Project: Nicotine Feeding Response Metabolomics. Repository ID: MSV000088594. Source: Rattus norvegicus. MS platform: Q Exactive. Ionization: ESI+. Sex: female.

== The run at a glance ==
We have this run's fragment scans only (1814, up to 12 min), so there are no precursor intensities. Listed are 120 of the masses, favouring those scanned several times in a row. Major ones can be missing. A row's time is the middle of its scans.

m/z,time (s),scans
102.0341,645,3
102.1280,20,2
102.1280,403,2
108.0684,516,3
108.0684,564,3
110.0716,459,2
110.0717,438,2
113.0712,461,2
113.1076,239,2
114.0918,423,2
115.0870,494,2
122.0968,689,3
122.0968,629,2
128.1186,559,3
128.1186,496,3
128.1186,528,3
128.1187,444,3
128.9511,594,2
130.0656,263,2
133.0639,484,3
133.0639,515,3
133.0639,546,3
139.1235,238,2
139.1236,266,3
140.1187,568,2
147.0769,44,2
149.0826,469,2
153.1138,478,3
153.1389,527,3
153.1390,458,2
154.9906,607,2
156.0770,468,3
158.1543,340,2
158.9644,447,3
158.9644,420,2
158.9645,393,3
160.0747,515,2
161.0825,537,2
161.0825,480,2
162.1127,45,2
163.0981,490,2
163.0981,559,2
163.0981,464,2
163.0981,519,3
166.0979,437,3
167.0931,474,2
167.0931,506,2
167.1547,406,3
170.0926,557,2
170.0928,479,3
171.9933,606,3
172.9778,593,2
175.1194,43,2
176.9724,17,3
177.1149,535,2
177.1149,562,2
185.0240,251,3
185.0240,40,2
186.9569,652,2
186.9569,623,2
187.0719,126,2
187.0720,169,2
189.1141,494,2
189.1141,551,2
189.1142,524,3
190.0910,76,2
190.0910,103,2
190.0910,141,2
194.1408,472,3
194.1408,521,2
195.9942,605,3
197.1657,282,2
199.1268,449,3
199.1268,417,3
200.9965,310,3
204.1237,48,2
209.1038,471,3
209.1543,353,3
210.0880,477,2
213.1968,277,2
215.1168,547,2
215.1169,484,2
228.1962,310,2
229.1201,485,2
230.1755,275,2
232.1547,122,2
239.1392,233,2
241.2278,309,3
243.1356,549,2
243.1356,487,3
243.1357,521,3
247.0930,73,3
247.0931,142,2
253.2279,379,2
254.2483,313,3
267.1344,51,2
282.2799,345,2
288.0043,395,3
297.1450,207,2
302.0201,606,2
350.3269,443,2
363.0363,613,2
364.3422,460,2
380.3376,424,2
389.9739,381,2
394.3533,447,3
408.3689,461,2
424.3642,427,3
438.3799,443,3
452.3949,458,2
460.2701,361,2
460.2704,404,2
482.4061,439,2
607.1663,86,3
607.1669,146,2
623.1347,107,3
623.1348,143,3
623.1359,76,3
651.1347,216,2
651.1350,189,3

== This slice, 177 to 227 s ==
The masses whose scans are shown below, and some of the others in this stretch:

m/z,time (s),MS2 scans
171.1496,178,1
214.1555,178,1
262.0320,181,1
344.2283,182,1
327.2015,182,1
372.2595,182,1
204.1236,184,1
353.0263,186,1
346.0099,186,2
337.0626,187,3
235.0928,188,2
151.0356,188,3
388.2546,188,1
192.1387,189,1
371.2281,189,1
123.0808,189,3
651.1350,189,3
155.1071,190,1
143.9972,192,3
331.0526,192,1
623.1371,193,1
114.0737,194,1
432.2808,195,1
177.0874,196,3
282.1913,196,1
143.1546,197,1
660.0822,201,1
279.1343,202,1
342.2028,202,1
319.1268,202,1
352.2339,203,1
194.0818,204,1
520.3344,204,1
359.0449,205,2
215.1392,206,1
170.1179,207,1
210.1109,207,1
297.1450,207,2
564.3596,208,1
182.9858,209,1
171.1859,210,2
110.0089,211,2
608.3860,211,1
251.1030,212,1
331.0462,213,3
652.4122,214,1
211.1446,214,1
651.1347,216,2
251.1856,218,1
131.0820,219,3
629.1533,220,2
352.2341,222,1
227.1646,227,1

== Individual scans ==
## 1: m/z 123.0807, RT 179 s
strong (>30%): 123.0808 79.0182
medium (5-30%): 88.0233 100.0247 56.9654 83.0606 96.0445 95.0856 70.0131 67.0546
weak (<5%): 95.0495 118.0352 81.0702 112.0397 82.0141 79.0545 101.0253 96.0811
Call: Ion formula C8H11O+; adduct and structure open. Possibly formed in the source.

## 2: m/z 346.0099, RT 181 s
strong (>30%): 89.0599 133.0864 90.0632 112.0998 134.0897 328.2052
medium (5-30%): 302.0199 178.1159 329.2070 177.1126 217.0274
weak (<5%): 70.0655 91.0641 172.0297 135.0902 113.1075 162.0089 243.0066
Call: Losses from the precursor: CO2 to 302.0199. Small ions: 133.0864 C6H13O3+, 89.0599 C4H9O2+. No confident formula. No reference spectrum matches.

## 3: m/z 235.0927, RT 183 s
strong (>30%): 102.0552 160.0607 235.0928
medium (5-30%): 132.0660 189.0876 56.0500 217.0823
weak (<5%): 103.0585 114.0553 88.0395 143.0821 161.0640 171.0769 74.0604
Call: [M+H]+ of C8H14N2O6, probably Ethylenediaminetriacetic acid, O=C(O)CNCCN(CC(=O)O)CC(=O)O.
Peaks: 56.0500 C3H6N+ (C5H9NO6 lost); 102.0552 C4H8NO2+ from *CCNCC(=O)O; 132.0660 C5H10NO3+ (C3H5NO3 lost); 160.0607 C6H10NO4+ from *CCN(CC(=O)O)CC(=O)O; 189.0876 C7H13N2O4+ (CH2O2 lost); 217.0823 C8H13N2O5+ (H2O lost); 235.0928 C8H15N2O6+ precursor
Possible structures for C8H14N2O6 [M+H]+ (probability): 71% Ethylenediaminetriacetic acid, O=C(O)CNCCN(CC(=O)O)CC(=O)O; 29% something else

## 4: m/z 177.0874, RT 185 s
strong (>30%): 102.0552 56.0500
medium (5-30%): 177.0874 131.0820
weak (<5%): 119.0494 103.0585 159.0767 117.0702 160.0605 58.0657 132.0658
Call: [M+H]+ of C6H12N2O4, probably Ethylenediaminediacetic acid, O=C(O)CNCCNCC(=O)O.
Peaks: 56.0500 C3H6N+ (C3H7NO4 lost); 102.0552 C4H8NO2+ from *CCNCC(=O)O; 131.0820 C5H11N2O2+ (CH2O2 lost); 159.0767 C6H11N2O3+ (H2O lost); 177.0874 C6H13N2O4+ precursor
Possible structures for C6H12N2O4 [M+H]+ (probability): 72% Ethylenediaminediacetic acid, O=C(O)CNCCNCC(=O)O; 11% 2-[2-aminoethyl(carboxymethyl)amino]acetic acid, NCCN(CC(=O)O)CC(=O)O; 17% something else

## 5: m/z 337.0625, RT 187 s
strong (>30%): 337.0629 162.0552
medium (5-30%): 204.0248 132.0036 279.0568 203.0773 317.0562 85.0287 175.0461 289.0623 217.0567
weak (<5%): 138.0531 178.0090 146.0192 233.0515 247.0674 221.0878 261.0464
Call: Losses from the precursor: HF to 317.0562. Small ions: 85.0287 C4H5O2+. No confident formula. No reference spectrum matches.

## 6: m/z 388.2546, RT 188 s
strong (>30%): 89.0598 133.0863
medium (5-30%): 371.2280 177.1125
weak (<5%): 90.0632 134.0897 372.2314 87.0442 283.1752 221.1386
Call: C16H34O9, seen as [M+NH4]+; assigned to Octaethylene glycol, OCCOCCOCCOCCOCCOCCOCCOCCO.
Peaks: 89.0598 C4H9O2+ from *CCOCCO; 133.0863 C6H13O3+ from *CCOCCOCCO; 177.1125 C8H17O4+ from *CCOCCOCCOCCO; 371.2280 C16H35O9+ (NH3 lost)
Possible structures for C16H34O9 [M+NH4]+ (probability): 90% Octaethylene glycol, OCCOCCOCCOCCOCCOCCOCCOCCO; 10% something else

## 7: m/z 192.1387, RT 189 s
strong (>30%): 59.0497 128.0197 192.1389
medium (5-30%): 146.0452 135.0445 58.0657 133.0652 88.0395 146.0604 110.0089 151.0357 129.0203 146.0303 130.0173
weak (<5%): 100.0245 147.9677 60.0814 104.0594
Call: Best ion formula, uncertain: C12H18NO+.

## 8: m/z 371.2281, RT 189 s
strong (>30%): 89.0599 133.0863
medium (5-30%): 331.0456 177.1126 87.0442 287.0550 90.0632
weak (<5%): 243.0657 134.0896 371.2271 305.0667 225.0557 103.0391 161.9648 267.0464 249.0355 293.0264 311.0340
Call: Appears at about the same time as scan 6, and together they fit one molecule, C16H34O9, as [M+NH4]+ there and [M+H]+ here. Tentatively Octaethylene glycol, OCCOCCOCCOCCOCCOCCOCCOCCO or a related isomer (C16H34O9, [M+H]+). Another ion of the same compound would help confirm this.
Peaks: 87.0442 C4H7O2+; 89.0599 C4H9O2+; 133.0863 C6H13O3+; 177.1126 C8H17O4+ (C8H18O5 lost); 371.2271 C16H35O9+ precursor

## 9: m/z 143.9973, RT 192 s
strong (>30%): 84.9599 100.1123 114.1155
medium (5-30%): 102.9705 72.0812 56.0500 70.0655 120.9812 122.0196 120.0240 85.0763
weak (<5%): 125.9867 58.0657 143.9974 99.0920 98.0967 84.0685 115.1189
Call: No confident formula. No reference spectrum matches.

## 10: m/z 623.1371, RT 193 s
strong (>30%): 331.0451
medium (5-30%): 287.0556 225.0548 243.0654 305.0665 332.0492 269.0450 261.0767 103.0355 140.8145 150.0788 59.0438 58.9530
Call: Ranked ion formulas (unconfirmed): C26H27N2O16+, score 0.30. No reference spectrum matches.

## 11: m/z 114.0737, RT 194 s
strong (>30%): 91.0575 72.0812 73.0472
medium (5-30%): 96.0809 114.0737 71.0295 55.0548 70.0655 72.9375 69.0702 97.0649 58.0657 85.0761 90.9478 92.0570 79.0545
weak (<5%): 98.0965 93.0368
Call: No confident formula. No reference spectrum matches.

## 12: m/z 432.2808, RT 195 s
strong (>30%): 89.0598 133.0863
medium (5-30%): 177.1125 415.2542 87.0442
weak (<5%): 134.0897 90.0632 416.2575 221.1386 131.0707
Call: [M+NH4]+ of C18H38O10, probably Nonaethylene glycol, OCCOCCOCCOCCOCCOCCOCCOCCOCCO. Likely class: Organooxygen compounds.
Peaks: 87.0442 C4H7O2+; 89.0598 C4H9O2+ from *CCOCCO; 133.0863 C6H13O3+ from *CCOCCOCCO; 177.1125 C8H17O4+ from *CCOCCOCCOCCO; 415.2542 C18H39O10+ (NH3 lost)
Possible structures for C18H38O10 [M+NH4]+ (probability): 88% Nonaethylene glycol, OCCOCCOCCOCCOCCOCCOCCOCCOCCO; 12% something else

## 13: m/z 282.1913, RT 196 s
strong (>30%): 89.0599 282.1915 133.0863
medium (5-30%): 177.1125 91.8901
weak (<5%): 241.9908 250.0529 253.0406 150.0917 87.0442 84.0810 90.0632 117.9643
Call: [M+NH4]+ of C12H24O6, probably 18-Crown-6, C1COCCOCCOCCOCCOCCO1. Likely class: Organooxygen compounds.
Peaks: 89.0599 C4H9O2+ (C8H19NO4 lost); 133.0863 C6H13O3+ (C6H15NO3 lost); 177.1125 C8H17O4+ (C4H11NO2 lost); 282.1915 C12H28NO6+ precursor
Possible structures for C12H24O6 [M+NH4]+ (probability): 78% 18-Crown-6, C1COCCOCCOCCOCCOCCO1; 22% something else

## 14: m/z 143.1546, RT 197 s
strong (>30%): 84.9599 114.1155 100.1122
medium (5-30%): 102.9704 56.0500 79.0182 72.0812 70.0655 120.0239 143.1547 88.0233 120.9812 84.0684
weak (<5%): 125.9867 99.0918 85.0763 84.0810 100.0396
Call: C8H19N2+; most likely C8H18N2 as [M+H]+. No structure assigned. Much of the strong signal is not assigned to this ion.

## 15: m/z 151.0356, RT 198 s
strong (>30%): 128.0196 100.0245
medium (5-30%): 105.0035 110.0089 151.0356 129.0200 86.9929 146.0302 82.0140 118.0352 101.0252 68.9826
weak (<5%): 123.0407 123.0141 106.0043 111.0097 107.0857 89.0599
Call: Probably not a sample metabolite as such: magnesium adduct ion, MgC5H7N2O2+.

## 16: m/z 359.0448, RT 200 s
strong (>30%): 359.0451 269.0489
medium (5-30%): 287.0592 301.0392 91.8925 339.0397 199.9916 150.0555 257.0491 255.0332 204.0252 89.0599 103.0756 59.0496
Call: Losses from the precursor: HF to 339.0397. Small ions: 103.0756 C5H11O2+, 89.0599 C4H9O2+, 59.0496 C3H7O+. No confident formula. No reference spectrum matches.

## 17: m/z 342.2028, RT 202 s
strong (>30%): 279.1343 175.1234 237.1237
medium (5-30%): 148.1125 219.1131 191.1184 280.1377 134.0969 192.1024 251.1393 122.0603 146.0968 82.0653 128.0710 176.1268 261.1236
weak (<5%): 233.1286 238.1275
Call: C16H28N3O5+; most likely C16H24N2O5 as [M+NH4]+. No structure assigned.
Peaks: 82.0653 C5H8N+; 122.0603 C7H8NO+; 128.0710 C6H10NO2+; 134.0969 C9H12N+; 146.0968 C10H12N+ (C6H16N2O5 lost); 148.1125 C10H14N+ (C6H14N2O5 lost); 175.1234 C11H15N2+ (C5H13NO5 lost); 191.1184 C11H15N2O+ (C5H13NO4 lost); 192.1024 C11H14NO2+ (C5H14N2O3 lost); 233.1286 C13H17N2O2+; 237.1237 C12H17N2O3+ (C4H11NO2 lost); 251.1393 C13H19N2O3+ (C3H9NO2 lost); 261.1236 C14H17N2O3+; 279.1343 C14H19N2O4+
Possible structures for C16H24N2O5 [M+NH4]+ (probability): 22% CCOCc1ccc(C=O)n1CCCCC(NC(C)=O)C(=O)O (in silico); 78% something else

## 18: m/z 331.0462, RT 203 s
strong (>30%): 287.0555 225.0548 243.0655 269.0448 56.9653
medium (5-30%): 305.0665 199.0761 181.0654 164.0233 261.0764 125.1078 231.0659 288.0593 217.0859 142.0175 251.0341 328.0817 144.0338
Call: Losses from the precursor: CO2 to 287.0555. Ranked ion formulas (unconfirmed): C16H11O8+, score 0.52. Under C16H11O8+: peaks explained: 287.0555 C15H11O6+, 269.0448 C15H9O5+, 243.0655 C14H11O4+, 231.0659 C13H11O4+, 225.0548 C14H9O3+, 199.0761 C13H11O2+, 181.0654 C13H9O+. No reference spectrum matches.

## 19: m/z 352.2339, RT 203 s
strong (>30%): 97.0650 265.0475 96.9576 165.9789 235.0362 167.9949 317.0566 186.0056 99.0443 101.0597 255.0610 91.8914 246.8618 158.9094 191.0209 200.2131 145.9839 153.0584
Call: Best ion formula, uncertain: C16H34NO7+. The call may need more than this one scan. Much of the strong signal is not assigned to this ion.

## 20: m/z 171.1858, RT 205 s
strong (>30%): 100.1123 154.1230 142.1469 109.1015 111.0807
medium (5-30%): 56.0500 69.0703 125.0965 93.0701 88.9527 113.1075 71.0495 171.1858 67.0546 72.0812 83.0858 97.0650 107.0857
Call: C10H23N2+; most likely C10H22N2 as [M+H]+. No structure assigned.
Peaks: 56.0500 C3H6N+ (C7H17N lost); 67.0546 C5H7+; 69.0703 C5H9+ (C5H14N2 lost); 72.0812 C4H10N+ (C6H13N lost); 83.0858 C6H11+ (C4H12N2 lost); 93.0701 C7H9+; 100.1123 C6H14N+ (C4H9N lost); 113.1075 C6H13N2+ (C4H10 lost); 171.1858 C10H23N2+ precursor

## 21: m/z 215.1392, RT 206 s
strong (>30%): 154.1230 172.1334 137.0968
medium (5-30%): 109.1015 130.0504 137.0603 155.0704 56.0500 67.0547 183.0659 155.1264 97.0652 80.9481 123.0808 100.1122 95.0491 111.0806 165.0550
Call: [M+H]+ of C10H18N2O3; best candidate, uncertain: Dethiobiotin, CC1NC(=O)NC1CCCCCC(=O)O. A better scan would help confirm this.
Peaks: 56.0500 C3H6N+ (C7H13NO3 lost); 67.0547 C5H7+ (C5H12N2O3 lost); 95.0491 C6H7O+ (C4H12N2O2 lost); 97.0652 C6H9O+ (C4H10N2O2 lost); 100.1122 C6H14N+ (C4H5NO3 lost); 109.1015 C8H13+ (C2H6N2O3 lost); 111.0806 C7H11O+ (C3H8N2O2 lost); 123.0808 C8H11O+ (C2H8N2O2 lost); 130.0504 C5H8NO3+ (C5H11N lost); 137.0603 C8H9O2+; 137.0968 C9H13O+ (CH6N2O2 lost); 154.1230 C9H16NO+ (CH3NO2 lost); 155.0704 C8H11O3+ (C2H8N2 lost); 172.1334 C9H18NO2+ (HNCO lost)
Possible structures for C10H18N2O3 [M+H]+ (probability): 57% Dethiobiotin, CC1NC(=O)NC1CCCCCC(=O)O; 9% 2-[1-[(carbamoylamino)methyl]cyclohexyl]acetic acid, NC(=O)NCC1(CC(=O)O)CCCCC1; 34% something else

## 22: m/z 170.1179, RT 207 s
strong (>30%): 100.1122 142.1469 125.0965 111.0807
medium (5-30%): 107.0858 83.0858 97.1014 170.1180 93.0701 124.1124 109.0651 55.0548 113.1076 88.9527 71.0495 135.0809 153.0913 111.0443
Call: C9H16NO2+; most likely C9H15NO2 as [M+H]+. No structure assigned.
Peaks: 55.0548 C4H7+ (C5H9NO2 lost); 71.0495 C4H7O+ (C5H9NO lost); 83.0858 C6H11+ (C3H5NO2 lost); 93.0701 C7H9+ (C2H7NO2 lost); 97.1014 C7H13+ (C2H3NO2 lost); 100.1122 C6H14N+ (C3H2O2 lost); 107.0858 C8H11+ (CH5NO2 lost); 109.0651 C7H9O+ (C2H7NO lost); 111.0443 C6H7O2+ (C3H9N lost); 111.0807 C7H11O+ (C2H5NO lost); 124.1124 C8H14N+ (CH2O2 lost); 125.0965 C8H13O+ (CH3NO lost); 135.0809 C9H11O+ (H2O + NH3 lost); 153.0913 C9H13O2+ (NH3 lost); 170.1180 C9H16NO2+ precursor

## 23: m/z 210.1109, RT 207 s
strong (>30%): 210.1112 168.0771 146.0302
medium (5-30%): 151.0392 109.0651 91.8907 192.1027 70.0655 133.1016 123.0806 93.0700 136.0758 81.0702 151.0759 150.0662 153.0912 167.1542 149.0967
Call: Best ion formula, uncertain: C9H17NNaO3+. Another ion of the same compound would help confirm this.
Peaks: 70.0655 C4H8N+ (C5H9NaO3 lost); 81.0702 C6H9+ (C3H8NNaO3 lost); 93.0700 C7H9+; 109.0651 C7H9O+; 123.0806 C8H11O+; 136.0758 C8H10NO+; 151.0759 C9H11O2+; 153.0912 C9H13O2+; 210.1112 C9H17NNaO3+ precursor

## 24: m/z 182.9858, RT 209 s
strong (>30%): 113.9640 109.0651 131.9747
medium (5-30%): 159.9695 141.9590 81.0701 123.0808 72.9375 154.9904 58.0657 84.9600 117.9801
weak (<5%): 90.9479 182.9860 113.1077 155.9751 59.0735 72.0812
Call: Reads as inorganic or metal-containing ion. A better scan would help confirm this.

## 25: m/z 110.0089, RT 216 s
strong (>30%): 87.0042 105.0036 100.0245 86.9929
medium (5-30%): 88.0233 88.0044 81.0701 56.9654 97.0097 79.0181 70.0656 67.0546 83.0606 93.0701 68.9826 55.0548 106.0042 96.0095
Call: Probably not a sample metabolite as such: magnesium adduct ion, MgC3H4NO2+.

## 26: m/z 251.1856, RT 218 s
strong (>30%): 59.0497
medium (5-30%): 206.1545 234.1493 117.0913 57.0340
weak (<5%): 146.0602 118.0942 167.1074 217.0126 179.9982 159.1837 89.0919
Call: [M+H]+ of C12H26O5; best candidate, uncertain: Tetrapropylene glycol, CC(O)COC(C)COC(C)COC(C)CO. Likely class: Organooxygen compounds.
Peaks: 57.0340 C3H5O+; 59.0497 C3H7O+ (C9H20O4 lost); 117.0913 C6H13O2+ (C6H14O3 lost)
Possible structures for C12H26O5 [M+H]+ (probability): 51% Tetrapropylene glycol, CC(O)COC(C)COC(C)COC(C)CO; 7% CC(O)COCC(C)OC(C)COCC(C)O; 6% 1-[2-[2-(2-hydroxypropoxy)propoxy]propoxy]propan-2-ol, CC(O)COCC(C)OCC(C)OCC(C)O; 4% 3-[3-[3-(3-hydroxypropoxy)propoxy]propoxy]propan-1-ol, OCCCOCCCOCCCOCCCO; 32% something else

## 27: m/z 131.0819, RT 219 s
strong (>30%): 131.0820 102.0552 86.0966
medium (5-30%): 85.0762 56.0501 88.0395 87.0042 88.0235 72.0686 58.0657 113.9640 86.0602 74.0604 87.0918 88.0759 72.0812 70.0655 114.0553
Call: C5H11N2O2+; most likely C5H10N2O2 as [M+H]+. No structure assigned.
Peaks: 56.0501 C3H6N+ (C2H5NO2 lost); 58.0657 C3H8N+ (C2H3NO2 lost); 70.0655 C4H8N+ (CH3NO2 lost); 72.0812 C4H10N+ (CHNO2 lost); 74.0604 C3H8NO+ (C2H3NO lost); 85.0762 C4H9N2+ (CH2O2 lost); 86.0602 C4H8NO+ (CH3NO lost); 87.0918 C4H11N2+ (CO2 lost); 88.0395 C3H6NO2+ (C2H5N lost); 88.0759 C4H10NO+ (HNCO lost); 102.0552 C4H8NO2+ (CH3N lost); 114.0553 C5H8NO2+ (NH3 lost); 131.0820 C5H11N2O2+ precursor
Possible structures for C5H10N2O2 [M+H]+ (probability): 26% 2-imidazolidin-1-ylacetic acid, O=C(O)CN1CCNC1; 74% something else

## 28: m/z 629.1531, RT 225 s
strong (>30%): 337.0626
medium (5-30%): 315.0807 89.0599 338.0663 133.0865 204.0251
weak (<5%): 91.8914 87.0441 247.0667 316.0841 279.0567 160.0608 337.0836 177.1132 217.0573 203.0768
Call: Small ions: 133.0865 C6H13O3+, 89.0599 C4H9O2+. No confident formula. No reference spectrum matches.

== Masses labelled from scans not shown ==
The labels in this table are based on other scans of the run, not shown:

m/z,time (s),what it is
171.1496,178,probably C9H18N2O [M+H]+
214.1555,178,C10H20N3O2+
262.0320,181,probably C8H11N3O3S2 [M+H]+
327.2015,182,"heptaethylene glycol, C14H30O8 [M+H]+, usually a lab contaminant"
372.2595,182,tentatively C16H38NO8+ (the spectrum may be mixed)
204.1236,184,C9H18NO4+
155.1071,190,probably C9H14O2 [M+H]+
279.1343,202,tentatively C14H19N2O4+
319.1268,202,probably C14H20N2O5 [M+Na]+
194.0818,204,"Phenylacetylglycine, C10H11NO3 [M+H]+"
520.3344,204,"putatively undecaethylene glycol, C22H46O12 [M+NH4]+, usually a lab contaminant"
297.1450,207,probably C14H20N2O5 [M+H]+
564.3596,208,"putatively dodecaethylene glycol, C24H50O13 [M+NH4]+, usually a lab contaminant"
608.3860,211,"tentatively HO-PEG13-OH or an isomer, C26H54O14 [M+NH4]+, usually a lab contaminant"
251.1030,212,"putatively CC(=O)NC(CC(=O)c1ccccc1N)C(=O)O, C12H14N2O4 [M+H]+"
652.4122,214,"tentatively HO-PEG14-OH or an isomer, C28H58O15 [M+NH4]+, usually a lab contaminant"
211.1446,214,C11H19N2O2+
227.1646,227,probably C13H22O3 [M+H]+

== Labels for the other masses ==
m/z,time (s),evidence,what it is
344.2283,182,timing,"probably [M+NH4]+ of the molecule that gives 327.2015 (heptaethylene glycol), usually a lab contaminant"
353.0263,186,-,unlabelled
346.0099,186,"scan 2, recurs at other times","unlabelled (perhaps background, or a peak's tail)"
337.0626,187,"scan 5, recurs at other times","unlabelled (perhaps background, or a peak's tail)"
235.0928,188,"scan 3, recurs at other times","likely Ethylenediaminetriacetic acid, C8H14N2O6 [M+H]+ (perhaps background, or a peak's tail)"
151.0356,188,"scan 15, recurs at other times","probably a magnesium adduct ion (perhaps background, or a peak's tail)"
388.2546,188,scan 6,"Octaethylene glycol, C16H34O9 [M+NH4]+, usually a lab contaminant"
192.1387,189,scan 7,tentatively C12H18NO+
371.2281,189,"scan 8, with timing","probably [M+H]+ of the molecule that gives 388.2546 (Octaethylene glycol), usually a lab contaminant"
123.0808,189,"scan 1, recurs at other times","probably C8H11O+ (perhaps background, or a peak's tail)"
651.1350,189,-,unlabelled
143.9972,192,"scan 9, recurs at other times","unlabelled (perhaps background, or a peak's tail)"
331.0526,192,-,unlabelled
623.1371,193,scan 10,unlabelled
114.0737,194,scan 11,unlabelled
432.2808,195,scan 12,"likely Nonaethylene glycol, C18H38O10 [M+NH4]+, usually a lab contaminant"
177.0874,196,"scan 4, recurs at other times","likely Ethylenediaminediacetic acid, C6H12N2O4 [M+H]+ (perhaps background, or a peak's tail)"
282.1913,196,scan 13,"likely 18-Crown-6, C12H24O6 [M+NH4]+, usually a lab contaminant"
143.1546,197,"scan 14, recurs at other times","probably C8H18N2 [M+H]+ (the spectrum may be mixed) (perhaps background, or a peak's tail)"
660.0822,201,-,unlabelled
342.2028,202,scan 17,probably C16H24N2O5 [M+NH4]+
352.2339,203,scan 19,tentatively C16H34NO7+ (the spectrum may be mixed)
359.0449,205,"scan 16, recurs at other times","unlabelled (perhaps background, or a peak's tail)"
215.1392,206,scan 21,"tentatively Dethiobiotin, C10H18N2O3 [M+H]+"
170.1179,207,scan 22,probably C9H15NO2 [M+H]+
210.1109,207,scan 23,tentatively C9H17NNaO3+
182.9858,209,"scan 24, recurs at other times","probably an inorganic or metal-containing ion (perhaps background, or a peak's tail)"
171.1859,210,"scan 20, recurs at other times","probably C10H22N2 [M+H]+ (perhaps background, or a peak's tail)"
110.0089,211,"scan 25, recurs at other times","probably a magnesium adduct ion (perhaps background, or a peak's tail)"
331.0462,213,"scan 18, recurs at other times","unlabelled (perhaps background, or a peak's tail)"
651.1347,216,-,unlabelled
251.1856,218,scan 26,"tentatively Tetrapropylene glycol, C12H26O5 [M+H]+, usually a lab contaminant"
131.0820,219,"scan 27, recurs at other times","probably C5H10N2O2 [M+H]+ (perhaps background, or a peak's tail)"
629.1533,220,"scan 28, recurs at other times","unlabelled (perhaps background, or a peak's tail)"
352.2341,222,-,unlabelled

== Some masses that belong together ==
- At 182 s, 2 masses probably come from one molecule, heptaethylene glycol (C14H30O8), usually a lab contaminant: 327.2015 [M+H]+ and 344.2283 [M+NH4]+.
- At 188 s, 2 masses probably come from one molecule, Octaethylene glycol (C16H34O9), usually a lab contaminant: 388.2546 [M+NH4]+ and 371.2281 [M+H]+.